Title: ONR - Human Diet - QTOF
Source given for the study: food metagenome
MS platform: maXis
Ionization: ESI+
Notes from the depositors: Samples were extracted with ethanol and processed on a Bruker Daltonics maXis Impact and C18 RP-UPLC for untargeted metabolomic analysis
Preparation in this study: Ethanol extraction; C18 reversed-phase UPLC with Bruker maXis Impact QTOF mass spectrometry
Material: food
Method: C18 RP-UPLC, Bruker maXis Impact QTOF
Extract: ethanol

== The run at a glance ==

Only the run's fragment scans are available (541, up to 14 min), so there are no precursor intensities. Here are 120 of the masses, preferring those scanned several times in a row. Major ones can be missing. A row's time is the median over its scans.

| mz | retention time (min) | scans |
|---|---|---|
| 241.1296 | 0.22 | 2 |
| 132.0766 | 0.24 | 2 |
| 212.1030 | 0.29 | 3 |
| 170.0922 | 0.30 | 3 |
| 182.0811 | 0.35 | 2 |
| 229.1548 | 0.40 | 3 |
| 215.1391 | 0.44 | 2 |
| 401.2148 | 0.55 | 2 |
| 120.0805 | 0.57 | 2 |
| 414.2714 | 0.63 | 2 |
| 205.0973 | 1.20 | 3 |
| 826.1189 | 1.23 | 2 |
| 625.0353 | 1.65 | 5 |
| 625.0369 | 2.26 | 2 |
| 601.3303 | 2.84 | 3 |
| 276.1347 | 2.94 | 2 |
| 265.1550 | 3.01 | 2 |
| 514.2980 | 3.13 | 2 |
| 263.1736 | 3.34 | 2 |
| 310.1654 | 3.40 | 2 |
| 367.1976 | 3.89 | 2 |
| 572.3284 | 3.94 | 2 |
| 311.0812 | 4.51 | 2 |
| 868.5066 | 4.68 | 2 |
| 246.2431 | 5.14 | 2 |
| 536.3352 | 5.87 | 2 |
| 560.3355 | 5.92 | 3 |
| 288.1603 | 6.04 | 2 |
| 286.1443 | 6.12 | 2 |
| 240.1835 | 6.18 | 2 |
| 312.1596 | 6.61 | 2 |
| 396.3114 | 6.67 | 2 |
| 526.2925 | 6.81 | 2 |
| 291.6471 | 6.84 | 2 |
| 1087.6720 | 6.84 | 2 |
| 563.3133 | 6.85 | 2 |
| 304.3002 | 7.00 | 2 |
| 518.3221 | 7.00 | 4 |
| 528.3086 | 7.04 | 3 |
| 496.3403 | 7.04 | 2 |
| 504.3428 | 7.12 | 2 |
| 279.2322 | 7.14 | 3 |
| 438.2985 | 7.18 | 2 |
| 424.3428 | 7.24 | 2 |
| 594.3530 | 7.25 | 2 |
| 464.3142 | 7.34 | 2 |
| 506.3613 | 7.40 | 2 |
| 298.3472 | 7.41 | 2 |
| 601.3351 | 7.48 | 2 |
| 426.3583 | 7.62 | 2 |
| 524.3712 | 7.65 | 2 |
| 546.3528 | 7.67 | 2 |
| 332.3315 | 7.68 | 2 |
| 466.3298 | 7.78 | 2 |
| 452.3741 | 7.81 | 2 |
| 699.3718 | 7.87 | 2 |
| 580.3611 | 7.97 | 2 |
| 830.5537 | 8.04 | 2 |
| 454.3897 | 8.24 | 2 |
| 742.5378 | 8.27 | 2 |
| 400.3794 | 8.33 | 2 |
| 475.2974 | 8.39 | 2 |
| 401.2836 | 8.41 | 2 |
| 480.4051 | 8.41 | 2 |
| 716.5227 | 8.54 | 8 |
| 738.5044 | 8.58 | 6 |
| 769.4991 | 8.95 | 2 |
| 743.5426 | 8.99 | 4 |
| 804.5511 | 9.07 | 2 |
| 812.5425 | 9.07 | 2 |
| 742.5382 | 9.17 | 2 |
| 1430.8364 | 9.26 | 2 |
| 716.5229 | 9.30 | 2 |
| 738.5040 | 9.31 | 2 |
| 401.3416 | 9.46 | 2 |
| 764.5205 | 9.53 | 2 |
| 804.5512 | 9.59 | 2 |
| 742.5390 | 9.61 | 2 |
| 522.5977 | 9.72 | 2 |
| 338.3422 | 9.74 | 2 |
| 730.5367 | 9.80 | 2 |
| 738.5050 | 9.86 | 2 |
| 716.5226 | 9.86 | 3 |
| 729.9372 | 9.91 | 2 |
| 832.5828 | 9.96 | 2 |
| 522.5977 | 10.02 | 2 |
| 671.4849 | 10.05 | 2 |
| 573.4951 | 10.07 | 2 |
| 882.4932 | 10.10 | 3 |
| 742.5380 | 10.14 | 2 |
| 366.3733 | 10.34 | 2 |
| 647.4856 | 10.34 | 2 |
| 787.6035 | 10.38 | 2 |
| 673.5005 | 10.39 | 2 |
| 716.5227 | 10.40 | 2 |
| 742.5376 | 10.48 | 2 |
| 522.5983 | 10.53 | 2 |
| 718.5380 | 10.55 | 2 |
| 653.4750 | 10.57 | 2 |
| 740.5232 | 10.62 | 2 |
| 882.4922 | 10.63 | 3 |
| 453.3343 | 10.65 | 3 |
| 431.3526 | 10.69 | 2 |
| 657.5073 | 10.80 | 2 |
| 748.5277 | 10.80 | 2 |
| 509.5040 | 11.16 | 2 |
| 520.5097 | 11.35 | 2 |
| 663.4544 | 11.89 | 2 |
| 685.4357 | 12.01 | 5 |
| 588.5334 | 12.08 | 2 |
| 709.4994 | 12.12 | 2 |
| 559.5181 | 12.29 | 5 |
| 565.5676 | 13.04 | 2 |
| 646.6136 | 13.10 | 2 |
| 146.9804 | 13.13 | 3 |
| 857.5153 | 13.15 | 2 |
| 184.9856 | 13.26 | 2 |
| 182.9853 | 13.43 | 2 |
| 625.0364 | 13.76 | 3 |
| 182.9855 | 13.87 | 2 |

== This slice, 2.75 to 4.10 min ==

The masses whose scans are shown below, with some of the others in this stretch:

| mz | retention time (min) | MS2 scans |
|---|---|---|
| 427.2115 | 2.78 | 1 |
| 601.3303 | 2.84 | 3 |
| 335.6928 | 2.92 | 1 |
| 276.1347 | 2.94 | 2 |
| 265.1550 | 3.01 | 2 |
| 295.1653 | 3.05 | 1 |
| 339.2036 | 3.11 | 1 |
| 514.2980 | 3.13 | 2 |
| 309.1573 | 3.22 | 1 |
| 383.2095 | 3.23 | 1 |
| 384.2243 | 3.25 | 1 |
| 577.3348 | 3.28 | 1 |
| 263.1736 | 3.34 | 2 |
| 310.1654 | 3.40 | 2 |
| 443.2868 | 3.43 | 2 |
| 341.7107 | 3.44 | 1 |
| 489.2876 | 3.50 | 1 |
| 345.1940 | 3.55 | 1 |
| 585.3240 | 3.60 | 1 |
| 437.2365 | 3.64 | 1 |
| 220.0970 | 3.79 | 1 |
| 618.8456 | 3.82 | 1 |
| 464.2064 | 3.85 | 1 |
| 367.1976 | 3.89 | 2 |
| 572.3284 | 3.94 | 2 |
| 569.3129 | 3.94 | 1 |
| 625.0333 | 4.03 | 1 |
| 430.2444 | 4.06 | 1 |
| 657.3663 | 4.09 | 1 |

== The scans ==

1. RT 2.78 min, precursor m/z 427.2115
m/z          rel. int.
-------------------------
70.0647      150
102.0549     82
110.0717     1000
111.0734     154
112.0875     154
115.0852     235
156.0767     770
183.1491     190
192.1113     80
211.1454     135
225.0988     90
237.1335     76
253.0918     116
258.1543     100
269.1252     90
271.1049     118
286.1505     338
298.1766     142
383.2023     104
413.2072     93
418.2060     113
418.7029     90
Low-mass fragments fit 156.0767 C6H10N3O2+, 102.0549 C4H8NO2+, 70.0647 C4H8N+.

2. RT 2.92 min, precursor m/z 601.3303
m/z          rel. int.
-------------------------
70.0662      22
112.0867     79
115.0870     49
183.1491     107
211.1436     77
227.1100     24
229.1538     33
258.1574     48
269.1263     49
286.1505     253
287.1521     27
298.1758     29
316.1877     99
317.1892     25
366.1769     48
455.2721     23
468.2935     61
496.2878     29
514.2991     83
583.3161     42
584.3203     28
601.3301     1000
Likely formula C25H44N8O9 ([M+H]+, ion C25H45N8O9+). Likely class: Polypeptides.
Peaks: m/z 112.0867 C5H10N3+ | m/z 115.0870 C5H11N2O+ | m/z 183.1491 C10H19N2O+ | m/z 211.1436 C11H19N2O2+ | m/z 229.1538 C11H21N2O3+ | m/z 269.1263 C12H13N8+ | m/z 298.1758 C14H24N3O4+ | m/z 455.2721 C19H35N8O5+ | m/z 468.2935 C21H38N7O5+ | m/z 496.2878 C22H38N7O6+ | m/z 514.2991 C22H40N7O7+ loss of C3H5NO2 | m/z 601.3301 C25H45N8O9+ (precursor)

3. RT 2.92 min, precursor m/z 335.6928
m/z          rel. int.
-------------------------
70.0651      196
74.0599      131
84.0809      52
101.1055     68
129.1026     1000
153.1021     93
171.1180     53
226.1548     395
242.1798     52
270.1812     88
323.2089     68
Low-mass fragments fit 129.1026 C6H13N2O+, 84.0809 C5H10N+, 74.0599 C3H8NO+, 70.0651 C4H8N+. Often a marker: 70.0651 (proline immonium); isomers are possible.

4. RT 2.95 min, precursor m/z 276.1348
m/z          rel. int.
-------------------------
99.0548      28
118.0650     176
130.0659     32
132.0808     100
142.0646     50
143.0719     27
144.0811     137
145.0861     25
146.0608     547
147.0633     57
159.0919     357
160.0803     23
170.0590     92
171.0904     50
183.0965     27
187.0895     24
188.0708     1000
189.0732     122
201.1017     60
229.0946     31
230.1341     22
Likely Alanyl-tryptophan, CC(N)C(=O)NC(Cc1c[nH]c2ccccc12)C(=O)O or a close isomer (C14H17N3O3, [M+H]+).
Peaks: m/z 118.0650 C8H8N+ | m/z 132.0808 C9H10N+ | m/z 142.0646 C10H8N+ | m/z 144.0811 C10H10N+ | m/z 146.0608 C9H8NO+ | m/z 159.0919 C10H11N2+ | m/z 188.0708 C11H10NO2+ loss of C3H8N2O | m/z 201.1017 C12H13N2O+ loss of C2H5NO2

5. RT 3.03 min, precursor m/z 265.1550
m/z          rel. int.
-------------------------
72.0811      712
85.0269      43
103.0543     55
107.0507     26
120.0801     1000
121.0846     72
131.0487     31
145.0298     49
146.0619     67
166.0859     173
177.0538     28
Likely formula C14H20N2O3 ([M+H]+, ion C14H21N2O3+).
Peaks: m/z 72.0811 C4H10N+ | m/z 103.0543 C8H7+ | m/z 120.0801 C8H10N+ | m/z 166.0859 C9H12NO2+ loss of C5H9NO
Structure candidates for C14H20N2O3 [M+H]+, most likely first: Valylphenylalanine, CC(C)C(N)C(=O)NC(Cc1ccccc1)C(=O)O, p=0.10 | not listed, p=0.90

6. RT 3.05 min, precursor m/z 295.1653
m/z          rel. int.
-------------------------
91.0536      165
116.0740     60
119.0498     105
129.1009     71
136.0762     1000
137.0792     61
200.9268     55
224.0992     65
[M+H]+ of C15H22N2O4: H-Tyr-Leu-OH, CC(C)CC(NC(=O)C(N)Cc1ccc(O)cc1)C(=O)O, or an isomer much like it.
Peaks: m/z 91.0536 C7H7+ | m/z 119.0498 C8H7O+ | m/z 136.0762 C8H10NO+
Structure candidates for C15H22N2O4 [M+H]+, most likely first: H-Tyr-Leu-OH, CC(C)CC(NC(=O)C(N)Cc1ccc(O)cc1)C(=O)O, p=0.40 | H-Tyr-Ile-OH, CCC(C)C(NC(=O)C(N)Cc1ccc(O)cc1)C(=O)O, p=0.09 | not listed, p=0.51

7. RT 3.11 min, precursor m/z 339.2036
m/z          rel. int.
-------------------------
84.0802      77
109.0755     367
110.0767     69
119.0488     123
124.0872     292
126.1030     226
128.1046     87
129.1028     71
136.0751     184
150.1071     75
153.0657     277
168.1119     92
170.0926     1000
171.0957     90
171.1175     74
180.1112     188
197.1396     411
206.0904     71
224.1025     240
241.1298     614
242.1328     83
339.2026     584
Tentative formulas, best first: C16H27N4O4+, score 0.14. Low-mass fragments fit 171.1175 C13H15+, 170.0926 C7H12N3O2+, 153.0657 C7H9N2O2+, 129.1028 C6H13N2O+, 124.0872 C6H10N3+, 109.0755 C6H9N2+, 84.0802 C5H10N+.

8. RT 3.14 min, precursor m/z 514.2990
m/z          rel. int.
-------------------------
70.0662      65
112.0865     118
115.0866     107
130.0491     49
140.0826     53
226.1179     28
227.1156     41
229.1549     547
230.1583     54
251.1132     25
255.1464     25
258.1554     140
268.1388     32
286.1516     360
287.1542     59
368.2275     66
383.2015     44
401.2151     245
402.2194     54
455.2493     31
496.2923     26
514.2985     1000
Likely formula C22H39N7O7 ([M+H]+, ion C22H40N7O7+).
Peaks: m/z 112.0865 C5H10N3+ | m/z 115.0866 C5H11N2O+ | m/z 130.0491 C5H8NO3+ | m/z 140.0826 C6H10N3O+ | m/z 226.1179 C10H16N3O3+ | m/z 229.1549 C11H21N2O3+ | m/z 258.1554 C10H20N5O3+ | m/z 268.1388 C10H22NO7+ | m/z 286.1516 C11H20N5O4+ | m/z 401.2151 C16H29N6O6+ | m/z 455.2493 C21H35N4O7+ loss of CH5N3 | m/z 514.2985 C22H40N7O7+ (precursor)

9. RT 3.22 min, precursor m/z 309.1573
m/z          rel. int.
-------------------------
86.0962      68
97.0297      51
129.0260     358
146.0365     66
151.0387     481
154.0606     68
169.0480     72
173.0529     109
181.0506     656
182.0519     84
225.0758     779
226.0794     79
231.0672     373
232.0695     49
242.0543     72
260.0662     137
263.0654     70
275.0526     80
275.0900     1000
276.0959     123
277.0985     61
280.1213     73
Low-mass fragments fit 86.0962 C5H12N+.

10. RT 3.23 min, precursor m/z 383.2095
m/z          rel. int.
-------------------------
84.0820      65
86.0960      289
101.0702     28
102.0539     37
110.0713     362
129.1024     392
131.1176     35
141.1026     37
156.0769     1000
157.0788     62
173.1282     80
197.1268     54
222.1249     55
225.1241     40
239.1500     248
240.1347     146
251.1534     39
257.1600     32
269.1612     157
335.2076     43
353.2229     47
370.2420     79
Low-mass fragments fit 173.1282 C8H17N2O2+, 156.0769 C6H10N3O2+, 129.1024 C6H13N2O+, 110.0713 C5H8N3+, 86.0960 C5H12N+. Often a marker: 110.0713 (histidine immonium), 86.0960 (leucine or isoleucine immonium); isomers are possible.

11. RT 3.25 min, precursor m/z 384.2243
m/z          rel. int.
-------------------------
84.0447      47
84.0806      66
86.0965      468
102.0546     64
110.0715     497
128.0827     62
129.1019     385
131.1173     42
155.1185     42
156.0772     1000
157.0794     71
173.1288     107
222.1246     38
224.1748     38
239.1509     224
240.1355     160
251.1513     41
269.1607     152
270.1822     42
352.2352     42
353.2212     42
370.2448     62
Likely formula C17H29N5O5 ([M+H]+, ion C17H30N5O5+).
Peaks: m/z 84.0447 C4H6NO+ | m/z 84.0806 C5H10N+ | m/z 86.0965 C5H12N+ | m/z 102.0546 C4H8NO2+ | m/z 110.0715 C5H8N3+ | m/z 128.0827 C5H10N3O+ | m/z 129.1019 C6H13N2O+ | m/z 131.1173 C6H15N2O+ | m/z 155.1185 C8H15N2O+ | m/z 156.0772 C6H10N3O2+ | m/z 173.1288 C8H17N2O2+ | m/z 239.1509 C11H19N4O2+ | m/z 240.1355 C13H20O4+• | m/z 269.1607 C12H21N4O3+
Structure candidates for C17H29N5O5 [M+H]+, most likely first: CC(C)CC(NC(=O)C(N)C(C)CO)C(=O)NC(Cc1cnc[nH]1)C(=O)O (in silico), p=0.14 | CCC(C)C(NC(=O)C(N)C(C)CO)C(=O)NC(Cc1cnc[nH]1)C(=O)O (in silico), p=0.04 | not listed, p=0.82

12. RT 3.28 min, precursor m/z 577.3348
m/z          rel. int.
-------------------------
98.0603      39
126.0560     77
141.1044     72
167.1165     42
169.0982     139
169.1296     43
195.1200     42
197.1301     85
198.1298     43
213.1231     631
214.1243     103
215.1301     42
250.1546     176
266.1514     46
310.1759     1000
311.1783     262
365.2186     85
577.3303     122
Likely formula C28H44N6O7 ([M+H]+, ion C28H45N6O7+). Likely class: Polypeptides.
Peaks: m/z 213.1231 C10H17N2O3+ | m/z 250.1546 C13H20N3O2+ | m/z 310.1759 C15H24N3O4+ | m/z 365.2186 C18H29N4O4+ | m/z 577.3303 C28H45N6O7+ (precursor)
Structure candidates for C28H44N6O7 [M+H]+, most likely first: CC(NC(=O)C1CCCN1)C(=O)NC(C(=O)N1CCCC1C(=O)N1CCCC1C(=O)N1CCCC1C(=O)O)C(C)C, p=0.33 | CC(N)C(=O)N1CCCC1C(=O)NC(C(=O)N1CCCC1C(=O)N1CCCC1C(=O)N1CCCC1C(=O)O)C(C)C (in silico), p=0.03 | not listed, p=0.64

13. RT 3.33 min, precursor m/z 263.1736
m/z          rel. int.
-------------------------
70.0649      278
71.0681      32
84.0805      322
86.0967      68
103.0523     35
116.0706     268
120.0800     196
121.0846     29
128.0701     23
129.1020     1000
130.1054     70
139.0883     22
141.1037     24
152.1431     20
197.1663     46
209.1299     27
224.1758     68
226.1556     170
Low-mass fragments fit 129.1020 C6H13N2O+, 116.0706 C5H10NO2+, 86.0967 C5H12N+, 84.0805 C5H10N+, 70.0649 C4H8N+. Often a marker: 84.0805 (lysine or pipecolate immonium), 70.0649 (proline immonium); isomers are possible.

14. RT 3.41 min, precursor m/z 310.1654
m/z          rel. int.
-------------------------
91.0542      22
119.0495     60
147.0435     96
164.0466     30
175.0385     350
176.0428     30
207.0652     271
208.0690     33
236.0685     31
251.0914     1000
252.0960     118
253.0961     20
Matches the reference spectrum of Sinapine. Formula C16H24NO5, ion [M]+, structure COc1cc(C=CC(=O)OCC[N+](C)(C)C)cc(OC)c1O. Regioisomers cannot be ruled out by MS2.
Peaks: m/z 119.0495 C8H7O+ | m/z 147.0435 C9H7O2+ coumaroyl acylium | m/z 207.0652 C11H11O4+ (piece *C(=O)C=Cc1cc(OC)c(O)c(OC)c1) | m/z 251.0914 C13H15O5+ (piece *CCOC(=O)C=Cc1cc(OC)c(O)c(OC)c1)

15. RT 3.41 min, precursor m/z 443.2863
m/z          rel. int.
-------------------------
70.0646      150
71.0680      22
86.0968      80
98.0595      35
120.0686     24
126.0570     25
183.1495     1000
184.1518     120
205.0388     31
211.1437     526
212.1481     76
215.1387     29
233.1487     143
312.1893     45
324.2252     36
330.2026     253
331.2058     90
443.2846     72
Likely formula C21H38N4O6 ([M+H]+, ion C21H39N4O6+).
Peaks: m/z 70.0646 C4H8N+ | m/z 86.0968 C5H12N+ | m/z 183.1495 C10H19N2O+ | m/z 211.1437 C11H19N2O2+ | m/z 233.1487 C10H21N2O4+ | m/z 330.2026 C15H28N3O5+ | m/z 443.2846 C21H39N4O6+ (precursor)
Structure candidates for C21H38N4O6 [M+H]+, most likely first: CCC(C)C(N)C(=O)N1CCCC1C(=O)NC(C(=O)NC(C(=O)O)C(C)O)C(C)CC (in silico), p=0.06 | CCC(C)C(N)C(=O)N1CCCC1C(=O)NC(CC(C)C)C(=O)NC(C(=O)O)C(C)O (in silico), p=0.04 | not listed, p=0.90

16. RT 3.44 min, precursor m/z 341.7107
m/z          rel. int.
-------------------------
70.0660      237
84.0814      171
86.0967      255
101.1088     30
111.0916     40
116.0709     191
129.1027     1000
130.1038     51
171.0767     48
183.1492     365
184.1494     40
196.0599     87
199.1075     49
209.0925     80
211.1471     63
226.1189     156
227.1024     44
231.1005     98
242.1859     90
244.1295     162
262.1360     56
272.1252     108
Low-mass fragments fit 129.1027 C6H13N2O+, 116.0709 C5H10NO2+, 86.0967 C5H12N+, 84.0814 C5H10N+. Often a marker: 86.0967 (leucine or isoleucine immonium), 84.0814 (lysine or pipecolate immonium); isomers are possible.

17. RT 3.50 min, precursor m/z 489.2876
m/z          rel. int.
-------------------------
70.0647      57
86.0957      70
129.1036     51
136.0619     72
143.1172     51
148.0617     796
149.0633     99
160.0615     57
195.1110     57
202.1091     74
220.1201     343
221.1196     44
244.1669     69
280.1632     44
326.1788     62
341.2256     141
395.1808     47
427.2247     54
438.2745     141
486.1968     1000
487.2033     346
Low-mass fragments fit 160.0615 C7H6N5+, 148.0617 C6H6N5+, 136.0619 C5H6N5+, 70.0647 C4H8N+.

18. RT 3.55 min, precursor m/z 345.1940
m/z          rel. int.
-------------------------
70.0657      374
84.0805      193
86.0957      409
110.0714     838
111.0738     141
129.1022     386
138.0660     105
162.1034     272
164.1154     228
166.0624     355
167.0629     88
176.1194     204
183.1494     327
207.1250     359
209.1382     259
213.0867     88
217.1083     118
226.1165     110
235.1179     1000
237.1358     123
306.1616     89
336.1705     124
Low-mass fragments fit 138.0660 C6H8N3O+, 129.1022 C6H13N2O+, 110.0714 C5H8N3+, 84.0805 C5H10N+, 70.0657 C4H8N+. Often a marker: 110.0714 (histidine immonium), 84.0805 (lysine or pipecolate immonium), 70.0657 (proline immonium); isomers are possible.

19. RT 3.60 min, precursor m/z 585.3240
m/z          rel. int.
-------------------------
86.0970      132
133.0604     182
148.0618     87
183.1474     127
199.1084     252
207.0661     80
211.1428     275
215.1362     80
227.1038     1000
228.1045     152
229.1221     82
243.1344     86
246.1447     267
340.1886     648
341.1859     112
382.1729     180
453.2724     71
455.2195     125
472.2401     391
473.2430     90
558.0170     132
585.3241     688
Likely formula C26H44N6O9 ([M+H]+, ion C26H45N6O9+).
Peaks: m/z 86.0970 C5H12N+ | m/z 133.0604 C4H9N2O3+ | m/z 148.0618 C6H6N5+ | m/z 199.1084 C9H15N2O3+ | m/z 211.1428 C9H17N5O+• | m/z 227.1038 C11H11N6+ | m/z 229.1221 C15H17O2+ | m/z 246.1447 C10H20N3O4+ | m/z 340.1886 C18H28O6+• | m/z 382.1729 C16H24N5O6+ | m/z 472.2401 C20H34N5O8+ | m/z 585.3241 C26H45N6O9+ (precursor)
Structure candidates for C26H44N6O9 [M+H]+, most likely first: CCC(C)C(N)C(=O)N1CCCC1C(=O)NC(CCC(=O)O)C(=O)NC(C(=O)NC(CC(N)=O)C(=O)O)C(C)CC (in silico), p=0.11 | CCC(C)C(N)C(=O)N1CCCC1C(=O)NC(CCC(=O)O)C(=O)NC(CC(C)C)C(=O)NC(CC(N)=O)C(=O)O (in silico), p=0.04 | not listed, p=0.85

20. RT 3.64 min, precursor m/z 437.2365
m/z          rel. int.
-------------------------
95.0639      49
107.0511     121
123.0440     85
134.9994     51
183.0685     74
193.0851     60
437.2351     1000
The ion is C18H38NaO10+. Another ion of the same compound would help confirm this.

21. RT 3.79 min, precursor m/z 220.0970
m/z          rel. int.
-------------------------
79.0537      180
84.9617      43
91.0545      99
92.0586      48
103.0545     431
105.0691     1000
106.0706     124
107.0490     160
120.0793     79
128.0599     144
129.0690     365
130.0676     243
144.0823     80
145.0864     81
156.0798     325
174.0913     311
The ion is C12H14NO3+.
Peaks: m/z 79.0537 C6H7+ | m/z 91.0545 C7H7+ | m/z 103.0545 C8H7+ | m/z 105.0691 C8H9+ | m/z 107.0490 C7H7O+ | m/z 129.0690 C10H9+ loss of C2H5NO3 | m/z 174.0913 C11H12NO+ loss of CH2O2

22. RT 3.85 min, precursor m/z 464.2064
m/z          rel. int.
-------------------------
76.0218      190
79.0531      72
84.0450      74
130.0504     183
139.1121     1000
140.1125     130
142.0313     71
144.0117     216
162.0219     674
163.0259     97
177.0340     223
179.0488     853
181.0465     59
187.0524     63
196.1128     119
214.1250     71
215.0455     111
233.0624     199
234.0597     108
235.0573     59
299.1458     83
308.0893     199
Likely formula C19H33N3O8S ([M+H]+, ion C19H34N3O8S+).
Peaks: m/z 76.0218 C2H6NS+ | m/z 84.0450 C4H6NO+ | m/z 130.0504 C5H8NO3+ | m/z 139.1121 C9H15O+ | m/z 142.0313 C6H8NOS+ | m/z 144.0117 C5H6NO2S+ | m/z 162.0219 C5H8NO3S+ | m/z 181.0465 C4H9N2O6+ | m/z 196.1128 C14H14N+ | m/z 215.0455 C11H7N2O3+ | m/z 233.0624 C13H13O2S+ | m/z 235.0573 C16H11S+ | m/z 299.1458 C10H23N2O8+
Structure candidates for C19H33N3O8S [M+H]+, most likely first: GSHNA, CCCCCC1OC(O)CC1SCC(NC(=O)CCC(N)C(=O)O)C(=O)NCC(=O)O, p=0.43 | 4-hydroxynonenal glutathione, CCCCCC(O)C(CC=O)SCC(NC(=O)CCC(N)C(=O)O)C(=O)NCC(=O)O, p=0.22 | CCCCCC(O)CC=C(O)NC(CCC(=O)NC(CS)C(=O)NCC(=O)O)C(=O)O, p=0.03 | not listed, p=0.32

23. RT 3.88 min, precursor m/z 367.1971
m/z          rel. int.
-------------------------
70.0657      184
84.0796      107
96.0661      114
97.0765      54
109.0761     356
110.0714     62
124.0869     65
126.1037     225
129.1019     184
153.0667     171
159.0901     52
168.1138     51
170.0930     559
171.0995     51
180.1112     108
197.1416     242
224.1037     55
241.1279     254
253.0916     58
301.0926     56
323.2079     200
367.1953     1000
Neutral losses: CO2 to 323.2079. Low-mass fragments fit 129.1019 C6H13N2O+, 124.0869 C6H10N3+, 110.0714 C5H8N3+, 109.0761 C6H9N2+, 97.0765 C5H9N2+, 70.0657 C4H8N+. Often a marker: 70.0657 (proline immonium); isomers are possible.

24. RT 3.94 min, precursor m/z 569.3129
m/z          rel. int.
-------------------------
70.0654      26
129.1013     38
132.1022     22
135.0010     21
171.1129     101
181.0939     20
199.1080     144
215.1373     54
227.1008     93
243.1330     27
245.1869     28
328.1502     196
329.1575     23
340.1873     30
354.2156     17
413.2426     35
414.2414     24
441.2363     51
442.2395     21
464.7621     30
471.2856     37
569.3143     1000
Low-mass fragments fit 171.1129 C8H15N2O2+, 132.1022 C6H14NO2+, 70.0654 C4H8N+.

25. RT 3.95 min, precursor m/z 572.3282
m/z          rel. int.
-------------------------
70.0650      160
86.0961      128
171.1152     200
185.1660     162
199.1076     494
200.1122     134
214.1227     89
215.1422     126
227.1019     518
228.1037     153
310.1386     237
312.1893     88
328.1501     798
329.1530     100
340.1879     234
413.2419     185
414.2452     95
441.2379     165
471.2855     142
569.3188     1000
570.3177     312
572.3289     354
Low-mass fragments fit 86.0961 C5H12N+, 70.0650 C4H8N+. Often a marker: 70.0650 (proline immonium); isomers are possible.

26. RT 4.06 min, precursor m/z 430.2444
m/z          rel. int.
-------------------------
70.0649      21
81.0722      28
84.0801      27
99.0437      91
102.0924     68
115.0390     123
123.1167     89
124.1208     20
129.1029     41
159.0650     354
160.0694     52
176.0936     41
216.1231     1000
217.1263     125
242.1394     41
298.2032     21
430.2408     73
Likely COC(=O)CCC(=O)OCCN1C(C)(C)CC(OC(=O)CCC(=O)OC)CC1(C)C (C21H35NO8, [M+H]+).
Peaks: m/z 99.0437 C5H7O2+ | m/z 115.0390 C5H7O3+ (piece *C(=O)CCC(=O)OC) | m/z 123.1167 C9H15+ | m/z 159.0650 C7H11O4+ (piece *CCOC(=O)CCC(=O)OC) | m/z 216.1231 C10H18NO4+ | m/z 242.1394 C12H20NO4+ | m/z 430.2408 C21H36NO8+ (precursor)
Structure candidates for C21H35NO8 [M+H]+, most likely first: COC(=O)CCC(=O)OCCN1C(C)(C)CC(OC(=O)CCC(=O)OC)CC1(C)C, p=0.78 | not listed, p=0.22

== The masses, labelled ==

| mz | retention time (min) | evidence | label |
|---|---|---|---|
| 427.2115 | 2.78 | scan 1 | unlabelled |
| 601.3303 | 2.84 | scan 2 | probably C25H44N8O9 [M+H]+ |
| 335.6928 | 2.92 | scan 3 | unlabelled |
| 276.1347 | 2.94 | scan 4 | likely Alanyl-tryptophan or an isomer, C14H17N3O3 [M+H]+ |
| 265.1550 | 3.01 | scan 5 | probably C14H20N2O3 [M+H]+ |
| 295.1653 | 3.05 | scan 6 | H-Tyr-Leu-OH or an isomer, C15H22N2O4 [M+H]+ |
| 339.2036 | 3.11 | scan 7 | unlabelled |
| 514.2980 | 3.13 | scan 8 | probably C22H39N7O7 [M+H]+ |
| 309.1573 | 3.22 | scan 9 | unlabelled |
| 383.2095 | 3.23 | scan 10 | unlabelled |
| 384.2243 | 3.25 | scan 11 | probably C17H29N5O5 [M+H]+ |
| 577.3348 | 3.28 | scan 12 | probably C28H44N6O7 [M+H]+ |
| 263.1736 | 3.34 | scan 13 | unlabelled |
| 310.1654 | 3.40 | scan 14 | putatively Sinapine, C16H24NO5 [M]+ |
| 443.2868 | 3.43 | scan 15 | probably C21H38N4O6 [M+H]+ |
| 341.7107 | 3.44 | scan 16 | unlabelled |
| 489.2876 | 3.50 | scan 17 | unlabelled |
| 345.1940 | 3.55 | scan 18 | unlabelled |
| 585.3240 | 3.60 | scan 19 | probably C26H44N6O9 [M+H]+ |
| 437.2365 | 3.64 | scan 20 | probably C18H38NaO10+ |
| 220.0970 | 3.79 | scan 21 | C12H14NO3+ |
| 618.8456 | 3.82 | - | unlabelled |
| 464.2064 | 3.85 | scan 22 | probably C19H33N3O8S [M+H]+ |
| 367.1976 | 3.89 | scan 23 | unlabelled |
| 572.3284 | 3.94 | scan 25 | unlabelled |
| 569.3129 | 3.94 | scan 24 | unlabelled |
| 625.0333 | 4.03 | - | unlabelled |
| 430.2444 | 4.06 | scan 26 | likely COC(=O)CCC(=O)OCCN1C(C)(C)CC(OC(=O)CCC(=O)OC)CC1(C)C, C21H35NO8 [M+H]+, usually a lab contaminant |
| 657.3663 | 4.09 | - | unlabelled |